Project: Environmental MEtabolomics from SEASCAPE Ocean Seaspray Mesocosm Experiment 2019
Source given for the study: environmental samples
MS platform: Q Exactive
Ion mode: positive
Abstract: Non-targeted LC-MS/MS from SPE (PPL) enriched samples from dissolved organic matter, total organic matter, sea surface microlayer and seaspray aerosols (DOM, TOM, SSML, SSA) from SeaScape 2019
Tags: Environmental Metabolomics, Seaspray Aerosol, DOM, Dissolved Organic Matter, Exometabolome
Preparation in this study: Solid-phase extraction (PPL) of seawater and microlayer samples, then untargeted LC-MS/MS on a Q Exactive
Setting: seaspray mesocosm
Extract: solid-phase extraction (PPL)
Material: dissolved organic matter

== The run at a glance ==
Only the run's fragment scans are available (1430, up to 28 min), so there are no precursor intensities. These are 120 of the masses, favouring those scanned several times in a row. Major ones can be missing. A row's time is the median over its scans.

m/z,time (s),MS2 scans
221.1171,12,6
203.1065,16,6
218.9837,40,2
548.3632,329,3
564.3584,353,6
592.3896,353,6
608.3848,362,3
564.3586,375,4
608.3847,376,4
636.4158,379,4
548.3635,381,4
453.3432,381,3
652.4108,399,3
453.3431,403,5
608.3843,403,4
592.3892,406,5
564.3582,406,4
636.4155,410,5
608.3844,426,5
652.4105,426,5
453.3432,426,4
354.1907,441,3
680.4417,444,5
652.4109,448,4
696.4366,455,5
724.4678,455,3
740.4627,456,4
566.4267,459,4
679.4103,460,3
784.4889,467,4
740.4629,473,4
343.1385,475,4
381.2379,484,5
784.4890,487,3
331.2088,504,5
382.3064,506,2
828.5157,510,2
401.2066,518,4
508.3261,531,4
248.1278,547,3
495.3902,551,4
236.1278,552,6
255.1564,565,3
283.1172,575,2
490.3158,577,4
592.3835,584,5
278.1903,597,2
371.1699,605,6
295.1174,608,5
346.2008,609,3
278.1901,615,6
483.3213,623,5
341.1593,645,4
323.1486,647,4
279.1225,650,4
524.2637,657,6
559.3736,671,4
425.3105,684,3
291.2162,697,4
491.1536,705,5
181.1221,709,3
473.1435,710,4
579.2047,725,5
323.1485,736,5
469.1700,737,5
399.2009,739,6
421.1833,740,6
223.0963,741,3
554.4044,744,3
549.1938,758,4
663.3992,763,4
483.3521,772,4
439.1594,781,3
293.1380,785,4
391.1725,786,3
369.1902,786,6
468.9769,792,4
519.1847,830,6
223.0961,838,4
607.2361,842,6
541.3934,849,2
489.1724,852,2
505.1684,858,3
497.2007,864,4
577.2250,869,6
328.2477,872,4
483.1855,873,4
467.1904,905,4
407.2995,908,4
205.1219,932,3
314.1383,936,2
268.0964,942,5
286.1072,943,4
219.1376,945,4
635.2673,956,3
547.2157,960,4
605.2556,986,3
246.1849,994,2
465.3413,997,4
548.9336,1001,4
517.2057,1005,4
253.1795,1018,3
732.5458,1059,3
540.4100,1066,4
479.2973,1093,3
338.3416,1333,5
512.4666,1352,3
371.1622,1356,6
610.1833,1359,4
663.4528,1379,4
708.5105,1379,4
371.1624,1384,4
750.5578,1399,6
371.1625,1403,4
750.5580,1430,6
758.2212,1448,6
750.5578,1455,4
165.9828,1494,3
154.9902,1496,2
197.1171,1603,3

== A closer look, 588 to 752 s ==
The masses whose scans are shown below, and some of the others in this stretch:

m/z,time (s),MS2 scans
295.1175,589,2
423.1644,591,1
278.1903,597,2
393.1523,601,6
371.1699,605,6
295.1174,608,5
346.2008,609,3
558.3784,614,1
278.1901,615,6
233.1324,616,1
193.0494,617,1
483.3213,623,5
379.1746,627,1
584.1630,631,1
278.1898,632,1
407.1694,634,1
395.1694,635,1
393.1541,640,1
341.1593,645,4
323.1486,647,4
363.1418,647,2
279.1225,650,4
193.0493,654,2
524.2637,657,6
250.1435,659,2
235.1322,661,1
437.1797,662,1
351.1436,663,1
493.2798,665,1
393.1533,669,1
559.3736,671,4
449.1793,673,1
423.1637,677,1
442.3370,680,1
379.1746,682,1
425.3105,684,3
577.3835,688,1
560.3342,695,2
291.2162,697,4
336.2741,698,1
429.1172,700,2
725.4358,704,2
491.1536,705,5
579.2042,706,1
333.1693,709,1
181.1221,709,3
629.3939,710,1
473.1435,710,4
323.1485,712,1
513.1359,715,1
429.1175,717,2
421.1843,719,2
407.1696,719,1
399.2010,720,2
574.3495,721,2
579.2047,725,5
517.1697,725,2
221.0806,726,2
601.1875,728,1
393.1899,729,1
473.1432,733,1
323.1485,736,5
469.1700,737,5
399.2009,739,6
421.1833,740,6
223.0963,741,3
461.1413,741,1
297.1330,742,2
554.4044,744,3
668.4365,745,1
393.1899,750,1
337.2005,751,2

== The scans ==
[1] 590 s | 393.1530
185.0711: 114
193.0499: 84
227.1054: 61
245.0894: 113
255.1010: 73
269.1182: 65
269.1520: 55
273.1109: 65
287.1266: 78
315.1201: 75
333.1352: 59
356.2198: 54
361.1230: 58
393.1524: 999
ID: Best ion formula, uncertain: C18H26NaO8+. This scan alone may not settle the call. (p = 0.52).
Fragment ions:
193.0499 C10H9O4+
227.1054 C15H15O2+
255.1010 C16H15O3+
273.1109 C16H17O4+
287.1266 C17H19O4+
315.1201 C16H20NaO5+
393.1524 C18H26NaO8+ precursor

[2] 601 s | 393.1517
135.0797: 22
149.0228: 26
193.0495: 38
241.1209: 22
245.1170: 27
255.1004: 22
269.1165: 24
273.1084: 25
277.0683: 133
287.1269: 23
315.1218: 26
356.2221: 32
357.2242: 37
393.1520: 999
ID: Best ion formula, uncertain: C18H26NaO8+. (p = 0.83).
Fragment ions:
135.0797 C9H11O+
149.0228 C8H5O3+
193.0495 C10H9O4+
241.1209 C16H17O2+
245.1170 C15H17O3+
255.1004 C16H15O3+
269.1165 C17H17O3+
273.1084 C14H18NaO4+
277.0683 C12H14NaO6+
287.1269 C17H19O4+
315.1218 C18H19O5+
393.1520 C18H26NaO8+ precursor

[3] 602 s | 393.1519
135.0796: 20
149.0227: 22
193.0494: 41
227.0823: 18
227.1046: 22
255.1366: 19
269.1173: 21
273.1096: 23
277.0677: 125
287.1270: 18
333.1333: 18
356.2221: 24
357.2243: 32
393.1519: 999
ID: Likely formula C18H26O8 ([M+Na]+, ion C18H26NaO8+). (p = 0.91). Class: Benzene and substituted derivatives. This scan alone may not settle the call.
Fragment ions:
135.0796 C9H11O+
149.0227 C8H5O3+
193.0494 C10H9O4+
227.1046 C13H16NaO2+
255.1366 C17H19O2+
269.1173 C17H17O3+
273.1096 C14H18NaO4+
277.0677 C12H14NaO6+
287.1270 C17H19O4+
333.1333 C18H21O6+
393.1519 C18H26NaO8+ precursor

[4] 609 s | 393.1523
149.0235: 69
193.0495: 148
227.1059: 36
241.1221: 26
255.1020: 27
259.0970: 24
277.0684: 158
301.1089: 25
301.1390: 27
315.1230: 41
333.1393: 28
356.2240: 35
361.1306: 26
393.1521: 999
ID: Best ion formula, uncertain: C18H26NaO8+. (p = 0.63).
Fragment ions:
149.0235 C8H5O3+
193.0495 C10H9O4+
227.1059 C15H15O2+
241.1221 C16H17O2+
255.1020 C16H15O3+
259.0970 C15H15O4+
277.0684 C12H14NaO6+
315.1230 C18H19O5+
393.1521 C18H26NaO8+ precursor

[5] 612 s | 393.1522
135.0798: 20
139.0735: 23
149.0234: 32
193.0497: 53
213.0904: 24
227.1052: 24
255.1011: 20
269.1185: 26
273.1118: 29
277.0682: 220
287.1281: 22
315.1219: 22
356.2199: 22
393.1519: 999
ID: Likely formula C18H26O8 ([M+Na]+, ion C18H26NaO8+). (p = 0.91). Class: Benzene and substituted derivatives. This scan alone may not settle the call.
Fragment ions:
135.0798 C9H11O+
139.0735 C6H12NaO2+
149.0234 C8H5O3+
193.0497 C10H9O4+
213.0904 C14H13O2+
255.1011 C16H15O3+
273.1118 C16H17O4+
277.0682 C12H14NaO6+
287.1281 C17H19O4+
315.1219 C18H19O5+
393.1519 C18H26NaO8+ precursor

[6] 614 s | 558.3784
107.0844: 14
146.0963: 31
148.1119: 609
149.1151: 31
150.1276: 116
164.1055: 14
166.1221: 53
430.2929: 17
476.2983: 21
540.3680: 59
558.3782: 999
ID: Level 4: C33H52NO6+.
Fragment ions:
146.0963 C10H12N+
148.1119 C10H14N+
150.1276 C10H16N+
166.1221 C10H16NO+
540.3680 C33H50NO5+
558.3782 C33H52NO6+ precursor

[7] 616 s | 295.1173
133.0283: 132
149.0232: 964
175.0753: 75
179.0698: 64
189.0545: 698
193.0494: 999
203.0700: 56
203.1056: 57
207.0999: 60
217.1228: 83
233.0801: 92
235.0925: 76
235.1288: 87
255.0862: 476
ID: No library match. Tentative formulas, best first: C15H19O6+ 0.81. The first would be C15H18O6 as [M+H]+. Under C15H19O6+: fragments: 255.0862 C12H15O6+, 233.0801 C13H13O4+, 217.1228 C14H17O2+, 203.1056 C13H15O2+, 203.0700 C12H11O3+, 193.0494 C10H9O4+, 189.0545 C11H9O3+, 179.0698 C10H11O3+, 175.0753 C11H11O2+, 149.0232 C8H5O3+, 133.0283 C8H5O2+.

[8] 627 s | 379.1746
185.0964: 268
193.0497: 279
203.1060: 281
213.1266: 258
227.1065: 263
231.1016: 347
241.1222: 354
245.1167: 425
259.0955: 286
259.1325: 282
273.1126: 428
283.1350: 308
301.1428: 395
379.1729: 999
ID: Likely formula C20H26O7 ([M+H]+, ion C20H27O7+). (p = 0.91).
Fragment ions:
185.0964 C13H13O+
193.0497 C10H9O4+
203.1060 C13H15O2+
213.1266 C15H17O+
227.1065 C15H15O2+
231.1016 C14H15O3+
241.1222 C16H17O2+
245.1167 C15H17O3+
259.0955 C15H15O4+
259.1325 C16H19O3+
273.1126 C16H17O4+
301.1428 C18H21O4+
379.1729 C20H27O7+ precursor

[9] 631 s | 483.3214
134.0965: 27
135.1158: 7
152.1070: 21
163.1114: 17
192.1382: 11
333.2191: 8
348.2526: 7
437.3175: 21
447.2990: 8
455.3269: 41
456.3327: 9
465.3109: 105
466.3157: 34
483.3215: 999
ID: The ion is C29H43N2O4+. (p = 0.99).
Fragment ions:
134.0965 C9H12N+
135.1158 C10H15+
152.1070 C9H14NO+
163.1114 C11H15O+
192.1382 C12H18NO+
348.2526 C21H34NO3+
447.2990 C29H39N2O2+
455.3269 C28H43N2O3+
465.3109 C29H41N2O3+
483.3215 C29H43N2O4+ precursor

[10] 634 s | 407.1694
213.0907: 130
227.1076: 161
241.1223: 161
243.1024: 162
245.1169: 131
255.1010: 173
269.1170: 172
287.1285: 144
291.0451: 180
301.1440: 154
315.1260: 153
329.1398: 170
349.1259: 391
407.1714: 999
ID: Likely formula C21H26O8 ([M+H]+, ion C21H27O8+).

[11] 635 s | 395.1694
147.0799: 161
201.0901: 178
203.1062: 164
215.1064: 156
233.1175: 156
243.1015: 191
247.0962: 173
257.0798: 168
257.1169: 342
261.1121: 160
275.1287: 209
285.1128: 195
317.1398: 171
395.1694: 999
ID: Best ion formula, uncertain: C20H27O8+. (p = 0.87).
Fragment ions:
147.0799 C10H11O+
201.0901 C13H13O2+
203.1062 C13H15O2+
215.1064 C14H15O2+
233.1175 C14H17O3+
243.1015 C15H15O3+
247.0962 C14H15O4+
257.1169 C16H17O3+
261.1121 C15H17O4+
395.1694 C20H27O8+ precursor

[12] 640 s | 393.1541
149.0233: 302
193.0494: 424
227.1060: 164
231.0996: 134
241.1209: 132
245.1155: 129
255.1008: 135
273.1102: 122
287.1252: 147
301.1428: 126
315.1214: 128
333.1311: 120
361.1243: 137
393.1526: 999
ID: Likely formula C20H24O8 ([M+H]+, ion C20H25O8+).

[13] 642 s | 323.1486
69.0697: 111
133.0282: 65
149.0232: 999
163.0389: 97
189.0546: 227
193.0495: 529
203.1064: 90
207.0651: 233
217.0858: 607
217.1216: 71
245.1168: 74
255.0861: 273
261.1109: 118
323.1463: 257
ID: Likely formula C17H22O6 ([M+H]+, ion C17H23O6+). (p = 0.83).
Fragment ions:
69.0697 C5H9+
133.0282 C8H5O2+
149.0232 C8H5O3+
163.0389 C9H7O3+
189.0546 C11H9O3+
193.0495 C10H9O4+
203.1064 C13H15O2+
207.0651 C11H11O4+
217.0858 C13H13O3+
217.1216 C14H17O2+
245.1168 C15H17O3+
255.0861 C12H15O6+
261.1109 C15H17O4+
323.1463 C17H23O6+ precursor

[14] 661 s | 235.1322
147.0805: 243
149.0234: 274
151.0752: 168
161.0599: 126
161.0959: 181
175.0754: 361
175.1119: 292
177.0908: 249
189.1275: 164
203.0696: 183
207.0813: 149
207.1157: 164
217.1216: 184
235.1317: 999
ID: The ion is C14H19O3+. (p = 1.00).
Fragment ions:
147.0805 C10H11O+
149.0234 C8H5O3+
151.0752 C9H11O2+
161.0599 C10H9O2+
161.0959 C11H13O+
175.0754 C11H11O2+
175.1119 C12H15O+
177.0908 C11H13O2+
189.1275 C13H17O+
217.1216 C14H17O2+
235.1317 C14H19O3+ precursor

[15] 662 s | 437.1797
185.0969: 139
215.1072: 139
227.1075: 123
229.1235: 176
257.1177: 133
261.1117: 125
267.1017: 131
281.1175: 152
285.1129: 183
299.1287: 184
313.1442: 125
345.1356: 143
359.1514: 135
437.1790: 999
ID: Best ion formula, uncertain: C22H29O9+. Another ion of the same compound would help confirm this.

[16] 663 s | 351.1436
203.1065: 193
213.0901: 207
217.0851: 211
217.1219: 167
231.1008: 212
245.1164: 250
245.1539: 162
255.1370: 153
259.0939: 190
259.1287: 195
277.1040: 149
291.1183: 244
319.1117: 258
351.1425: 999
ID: Likely formula C18H22O7 ([M+H]+, ion C18H23O7+). (p = 0.83).
Fragment ions:
203.1065 C13H15O2+
213.0901 C14H13O2+
217.0851 C13H13O3+
217.1219 C14H17O2+
231.1008 C14H15O3+
245.1164 C15H17O3+
245.1539 C16H21O2+
255.1370 C17H19O2+
351.1425 C18H23O7+ precursor

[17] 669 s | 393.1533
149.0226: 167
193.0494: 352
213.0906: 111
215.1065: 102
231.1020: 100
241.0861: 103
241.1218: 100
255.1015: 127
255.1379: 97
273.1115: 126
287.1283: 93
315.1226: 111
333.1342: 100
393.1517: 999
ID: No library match. No formula scored well. Losses from the precursor: C6H12O6 to 213.0906. By mass alone: 149.0226 C8H5O3+. Commonly read as 149.0226 (phthalate), though other structures fit.

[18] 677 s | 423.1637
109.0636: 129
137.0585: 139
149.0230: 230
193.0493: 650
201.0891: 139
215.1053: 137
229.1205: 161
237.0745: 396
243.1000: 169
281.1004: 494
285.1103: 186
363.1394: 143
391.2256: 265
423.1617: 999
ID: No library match. No formula scored well. Losses from the precursor: C6H12O6 to 243.1000.

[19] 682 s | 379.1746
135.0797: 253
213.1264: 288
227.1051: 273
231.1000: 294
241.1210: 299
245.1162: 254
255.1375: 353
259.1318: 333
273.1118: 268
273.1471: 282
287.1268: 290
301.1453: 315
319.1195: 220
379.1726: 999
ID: Likely formula C20H26O7 ([M+H]+, ion C20H27O7+). (p = 0.91).
Structure candidates for C20H26O7 [M+H]+, most likely first:
COC(=O)CC1OC(=O)C=C2C3(C)CCCC(C)(C(C)=O)C3C(O)C3OC213, p=19%
COC1C2OC(=O)C(C2C(C)C)C2C3OC3C3(CC(C(C)=O)C(=O)O3)C12C (in silico), p=7%
C=C(C)C1(O)OC2CC3(C)OC(=CC3=O)C(C)C(OC)C3OC(=O)C1(C)C23, p=5%
not listed, p=69%
Fragment ions:
135.0797 C9H11O+
213.1264 C15H17O+
241.1210 C16H17O2+
245.1162 C15H17O3+
255.1375 C17H19O2+
259.1318 C16H19O3+
273.1118 C16H17O4+
273.1471 C17H21O3+
287.1268 C17H19O4+
379.1726 C20H27O7+ precursor

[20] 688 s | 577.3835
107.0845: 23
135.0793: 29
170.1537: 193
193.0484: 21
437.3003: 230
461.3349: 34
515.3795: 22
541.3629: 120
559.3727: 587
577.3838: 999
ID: Best ion formula, uncertain: C32H53N2O7+. (p = 0.66).
Fragment ions:
135.0793 C9H11O+
170.1537 C10H20NO+
437.3003 C24H41N2O5+
541.3629 C32H49N2O5+
559.3727 C32H51N2O6+
577.3838 C32H53N2O7+ precursor

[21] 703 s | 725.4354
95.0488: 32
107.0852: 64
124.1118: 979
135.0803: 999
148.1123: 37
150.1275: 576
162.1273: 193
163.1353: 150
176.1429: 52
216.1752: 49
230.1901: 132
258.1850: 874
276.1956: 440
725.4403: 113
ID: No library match. Tentative formulas, best first: C41H61N2O9+ 0.09. By mass alone: 162.1273 C11H16N+, 150.1275 C10H16N+, 135.0803 C9H11O+, 124.1118 C8H14N+, 107.0852 C8H11+.

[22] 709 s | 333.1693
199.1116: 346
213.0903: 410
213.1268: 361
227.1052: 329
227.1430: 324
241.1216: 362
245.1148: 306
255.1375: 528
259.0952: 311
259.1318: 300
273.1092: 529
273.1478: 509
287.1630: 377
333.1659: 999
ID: The ion is C19H25O5+. (p = 1.00).
Fragment ions:
199.1116 C14H15O+
213.0903 C14H13O2+
213.1268 C15H17O+
227.1430 C16H19O+
241.1216 C16H17O2+
255.1375 C17H19O2+
259.0952 C15H15O4+
259.1318 C16H19O3+
273.1478 C17H21O3+
287.1630 C18H23O3+
333.1659 C19H25O5+ precursor

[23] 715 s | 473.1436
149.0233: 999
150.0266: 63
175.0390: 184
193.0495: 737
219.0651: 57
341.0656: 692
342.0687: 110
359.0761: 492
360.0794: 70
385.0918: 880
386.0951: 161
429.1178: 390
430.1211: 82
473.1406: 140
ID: [M+H]+ of C24H24O10; a weak lead is O=C1OCCOCCOC(=O)c2cccc(c2)C(=O)OCCOCCOC(=O)c2cccc1c2 or something close to it. (p = 0.52). Class: Carboxylic acids and derivatives.
Fragment ions:
149.0233 C8H5O3+
175.0390 C10H7O3+
193.0495 C10H9O4+
219.0651 C12H11O4+
341.0656 C18H13O7+
359.0761 C18H15O8+
385.0918 C20H17O8+
429.1178 C22H21O9+
473.1406 C24H25O10+ precursor

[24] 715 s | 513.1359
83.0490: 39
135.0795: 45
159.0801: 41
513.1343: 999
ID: Best ion formula, uncertain: C24H26NaO11+. This scan alone may not settle the call. (p = 0.73).
Fragment ions:
83.0490 C5H7O+
135.0795 C9H11O+
159.0801 C11H11O+
513.1343 C24H26NaO11+ precursor

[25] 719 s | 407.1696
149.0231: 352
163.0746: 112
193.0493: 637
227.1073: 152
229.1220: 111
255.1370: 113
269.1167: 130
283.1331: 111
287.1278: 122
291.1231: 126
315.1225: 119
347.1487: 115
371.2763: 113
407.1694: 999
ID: Likely formula C21H26O8 ([M+H]+, ion C21H27O8+). (p = 0.79).
Structure candidates for C21H26O8 [M+H]+, most likely first:
Ailantinol A, COC(=O)C(C)C1CC(=O)OC2CC3C(C)=CC(=O)C(O)C3(C)C3C(=O)OCC213, p=21%
not listed, p=79%
Fragment ions:
149.0231 C8H5O3+
163.0746 C10H11O2+
193.0493 C10H9O4+
229.1220 C15H17O2+
255.1370 C17H19O2+
269.1167 C17H17O3+
283.1331 C18H19O3+
287.1278 C17H19O4+
291.1231 C16H19O5+
315.1225 C18H19O5+
347.1487 C19H23O6+
407.1694 C21H27O8+ precursor

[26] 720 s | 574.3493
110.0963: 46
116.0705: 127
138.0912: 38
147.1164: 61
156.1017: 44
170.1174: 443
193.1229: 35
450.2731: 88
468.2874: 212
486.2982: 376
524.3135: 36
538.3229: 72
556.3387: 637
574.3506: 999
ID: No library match. Tentative formulas, best first: C29H53NO8P+ 0.78; C34H49NNaO5+ 0.10. The first would be C29H52NO8P as [M+H]+. Under C29H53NO8P+: assigned ions: 556.3387 C29H51NO7P+, 524.3135 C28H47NO6P+, 486.2982 C25H45NO6P+, 468.2874 C25H43NO5P+, 193.1229 C12H17O2+, 170.1174 C9H16NO2+, 156.1017 C8H14NO2+, 147.1164 C11H15+, 138.0912 C8H12NO+, 116.0705 C5H10NO2+, 110.0963 C7H12N+. Losses from the precursor: H2O to 556.3387.

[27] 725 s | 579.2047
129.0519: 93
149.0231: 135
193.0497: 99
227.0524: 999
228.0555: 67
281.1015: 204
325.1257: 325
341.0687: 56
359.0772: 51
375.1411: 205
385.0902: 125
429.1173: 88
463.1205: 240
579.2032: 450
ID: Likely formula C26H36O13 ([M+Na]+, ion C26H36NaO13+). This scan alone may not settle the call. (p = 0.86).
Fragment ions:
129.0519 C4H10NaO3+
149.0231 C8H5O3+
193.0497 C10H9O4+
227.0524 C8H12NaO6+
281.1015 C14H17O6+
325.1257 C14H22NaO7+
341.0687 C9H18NaO12+
375.1411 C18H24NaO7+
463.1205 C20H24NaO11+
579.2032 C26H36NaO13+ precursor

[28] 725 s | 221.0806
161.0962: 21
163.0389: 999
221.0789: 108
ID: The ion is C12H13O4+. (p = 1.00).
Fragment ions:
163.0389 C9H7O3+
221.0789 C12H13O4+ precursor

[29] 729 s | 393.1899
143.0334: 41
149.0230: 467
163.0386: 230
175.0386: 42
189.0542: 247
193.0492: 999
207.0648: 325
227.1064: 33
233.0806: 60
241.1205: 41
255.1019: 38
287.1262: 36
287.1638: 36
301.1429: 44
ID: Best ion formula, uncertain: C21H29O7+. (p = 0.65).
Fragment ions:
143.0334 C6H7O4+
149.0230 C8H5O3+
163.0386 C9H7O3+
175.0386 C10H7O3+
189.0542 C11H9O3+
193.0492 C10H9O4+
207.0648 C11H11O4+
233.0806 C13H13O4+
301.1429 C18H21O4+

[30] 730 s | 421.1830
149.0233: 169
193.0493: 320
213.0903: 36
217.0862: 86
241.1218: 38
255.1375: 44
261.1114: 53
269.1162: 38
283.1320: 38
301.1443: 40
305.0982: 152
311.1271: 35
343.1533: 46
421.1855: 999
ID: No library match. No formula scored well.

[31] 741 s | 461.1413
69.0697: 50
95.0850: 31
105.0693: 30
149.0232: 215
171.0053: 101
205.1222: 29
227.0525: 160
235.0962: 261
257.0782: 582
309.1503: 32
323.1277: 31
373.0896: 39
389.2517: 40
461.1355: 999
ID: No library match. Tentative formulas, best first: C21H24F3O8+ 0.51; C21H26NaO10+ 0.29. The first would be C21H23F3O8 as [M+H]+. Under C21H24F3O8+: fragment formulas: 373.0896 C17H16F3O6+, 257.0782 C13H12F3O2+, 227.0525 C8H10F3O4+, 171.0053 C8H2F3O+, 149.0232 C8H5O3+, 105.0693 C8H9+, 95.0850 C7H11+, 69.0697 C5H9+.

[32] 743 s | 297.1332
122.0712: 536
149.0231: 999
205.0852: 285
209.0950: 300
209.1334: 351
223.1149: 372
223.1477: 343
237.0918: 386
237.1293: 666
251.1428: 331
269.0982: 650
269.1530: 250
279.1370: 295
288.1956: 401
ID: Best ion formula, uncertain: C15H21O6+. This scan alone may not settle the call.

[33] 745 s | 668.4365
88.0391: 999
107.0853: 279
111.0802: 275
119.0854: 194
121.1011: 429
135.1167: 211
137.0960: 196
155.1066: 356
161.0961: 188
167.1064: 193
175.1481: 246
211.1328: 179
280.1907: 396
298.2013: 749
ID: Best ion formula, uncertain: C36H62NO10+. (p = 0.85).
Fragment ions:
88.0391 C3H6NO2+
107.0853 C8H11+
111.0802 C7H11O+
119.0854 C9H11+
121.1011 C9H13+
135.1167 C10H15+
137.0960 C9H13O+
155.1066 C9H15O2+
161.0961 C11H13O+
167.1064 C10H15O2+
175.1481 C13H19+
211.1328 C12H19O3+
280.1907 C16H26NO3+
298.2013 C16H28NO4+

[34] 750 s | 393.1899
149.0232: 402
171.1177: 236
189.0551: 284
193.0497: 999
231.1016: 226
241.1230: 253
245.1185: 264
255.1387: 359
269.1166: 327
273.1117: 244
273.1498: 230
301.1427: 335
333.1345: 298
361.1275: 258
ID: The ion is C21H29O7+. (p = 0.91).
Fragment ions:
149.0232 C8H5O3+
189.0551 C11H9O3+
193.0497 C10H9O4+
231.1016 C14H15O3+
273.1117 C16H17O4+
301.1427 C18H21O4+

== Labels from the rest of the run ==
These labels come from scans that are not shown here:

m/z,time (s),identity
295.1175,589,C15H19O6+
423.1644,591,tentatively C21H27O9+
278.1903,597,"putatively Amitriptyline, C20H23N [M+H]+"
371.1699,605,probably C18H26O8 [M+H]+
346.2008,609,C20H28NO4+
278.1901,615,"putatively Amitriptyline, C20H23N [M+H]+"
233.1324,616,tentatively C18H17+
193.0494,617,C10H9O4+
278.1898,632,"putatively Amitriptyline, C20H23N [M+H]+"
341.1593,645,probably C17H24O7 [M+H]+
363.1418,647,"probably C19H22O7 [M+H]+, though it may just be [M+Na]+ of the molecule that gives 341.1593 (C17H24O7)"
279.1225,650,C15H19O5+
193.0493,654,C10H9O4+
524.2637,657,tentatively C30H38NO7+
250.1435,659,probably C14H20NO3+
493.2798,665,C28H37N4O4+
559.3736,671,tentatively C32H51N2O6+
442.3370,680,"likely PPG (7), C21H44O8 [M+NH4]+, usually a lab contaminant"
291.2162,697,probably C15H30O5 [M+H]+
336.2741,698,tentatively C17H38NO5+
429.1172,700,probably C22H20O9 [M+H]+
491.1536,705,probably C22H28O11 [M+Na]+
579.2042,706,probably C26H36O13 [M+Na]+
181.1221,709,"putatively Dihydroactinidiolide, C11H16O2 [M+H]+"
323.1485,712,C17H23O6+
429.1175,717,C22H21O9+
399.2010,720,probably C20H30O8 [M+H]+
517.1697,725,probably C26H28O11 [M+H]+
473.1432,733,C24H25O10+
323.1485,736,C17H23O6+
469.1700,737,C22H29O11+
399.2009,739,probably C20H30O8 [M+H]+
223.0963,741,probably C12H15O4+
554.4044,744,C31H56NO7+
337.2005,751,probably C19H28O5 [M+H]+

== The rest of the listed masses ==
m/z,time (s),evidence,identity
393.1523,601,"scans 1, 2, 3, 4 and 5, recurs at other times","probably C18H26O8 [M+Na]+ (perhaps background, or a peak's tail)"
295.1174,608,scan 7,not assigned
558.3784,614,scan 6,C33H52NO6+
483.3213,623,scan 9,C29H43N2O4+
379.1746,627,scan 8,probably C20H26O7 [M+H]+
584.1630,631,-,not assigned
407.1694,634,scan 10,probably C21H26O8 [M+H]+
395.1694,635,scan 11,tentatively C20H27O8+
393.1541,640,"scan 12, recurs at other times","probably C20H24O8 [M+H]+ (perhaps background, or a peak's tail)"
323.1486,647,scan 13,probably C17H22O6 [M+H]+
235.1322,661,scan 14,C14H19O3+
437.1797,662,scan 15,tentatively C22H29O9+
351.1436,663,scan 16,probably C18H22O7 [M+H]+
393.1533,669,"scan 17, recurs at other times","not assigned (perhaps background, or a peak's tail)"
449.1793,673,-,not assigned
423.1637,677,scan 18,not assigned
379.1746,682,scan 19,probably C20H26O7 [M+H]+
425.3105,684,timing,"probably [M+H]+ of the molecule that gives 442.3370 (likely PPG (7)), usually a lab contaminant"
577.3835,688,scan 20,tentatively C32H53N2O7+
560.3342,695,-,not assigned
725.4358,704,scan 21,not assigned
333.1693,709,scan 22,C19H25O5+
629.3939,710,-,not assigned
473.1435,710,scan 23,"tentatively O=C1OCCOCCOC(=O)c2cccc(c2)C(=O)OCCOCCOC(=O)c2cccc1c2 or an isomer, C24H24O10 [M+H]+, usually a lab contaminant"
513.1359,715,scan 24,tentatively C24H26NaO11+
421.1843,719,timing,probably [M+Na]+ of the molecule that gives 399.2010 (C20H30O8)
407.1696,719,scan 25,probably C21H26O8 [M+H]+
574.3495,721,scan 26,not assigned
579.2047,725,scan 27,probably C26H36O13 [M+Na]+
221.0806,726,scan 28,C12H13O4+
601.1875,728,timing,probably [M+2Na-H]+ of the molecule that gives 579.2047 (C26H36O13)
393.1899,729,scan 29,tentatively C21H29O7+
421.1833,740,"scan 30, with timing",probably [M+Na]+ of the molecule that gives 399.2009 (C20H30O8)
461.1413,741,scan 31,not assigned
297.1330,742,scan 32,tentatively C15H21O6+
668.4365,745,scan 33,tentatively C36H62NO10+
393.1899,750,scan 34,C21H29O7+

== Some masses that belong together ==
- At 680 s, 2 masses probably come from one molecule, likely PPG (7) (C21H44O8), usually a lab contaminant: 442.3370 [M+NH4]+ and 425.3105 [M+H]+.
- At 720 s, 2 masses probably come from one molecule, C20H30O8: 399.2010 [M+H]+ and 421.1843 [M+Na]+.
- At 725 s, 2 masses probably come from one molecule, C26H36O13: 579.2047 [M+Na]+ and 601.1875 [M+2Na-H]+.
- At 739 s, 2 masses probably come from one molecule, C20H30O8: 399.2009 [M+H]+ and 421.1833 [M+Na]+.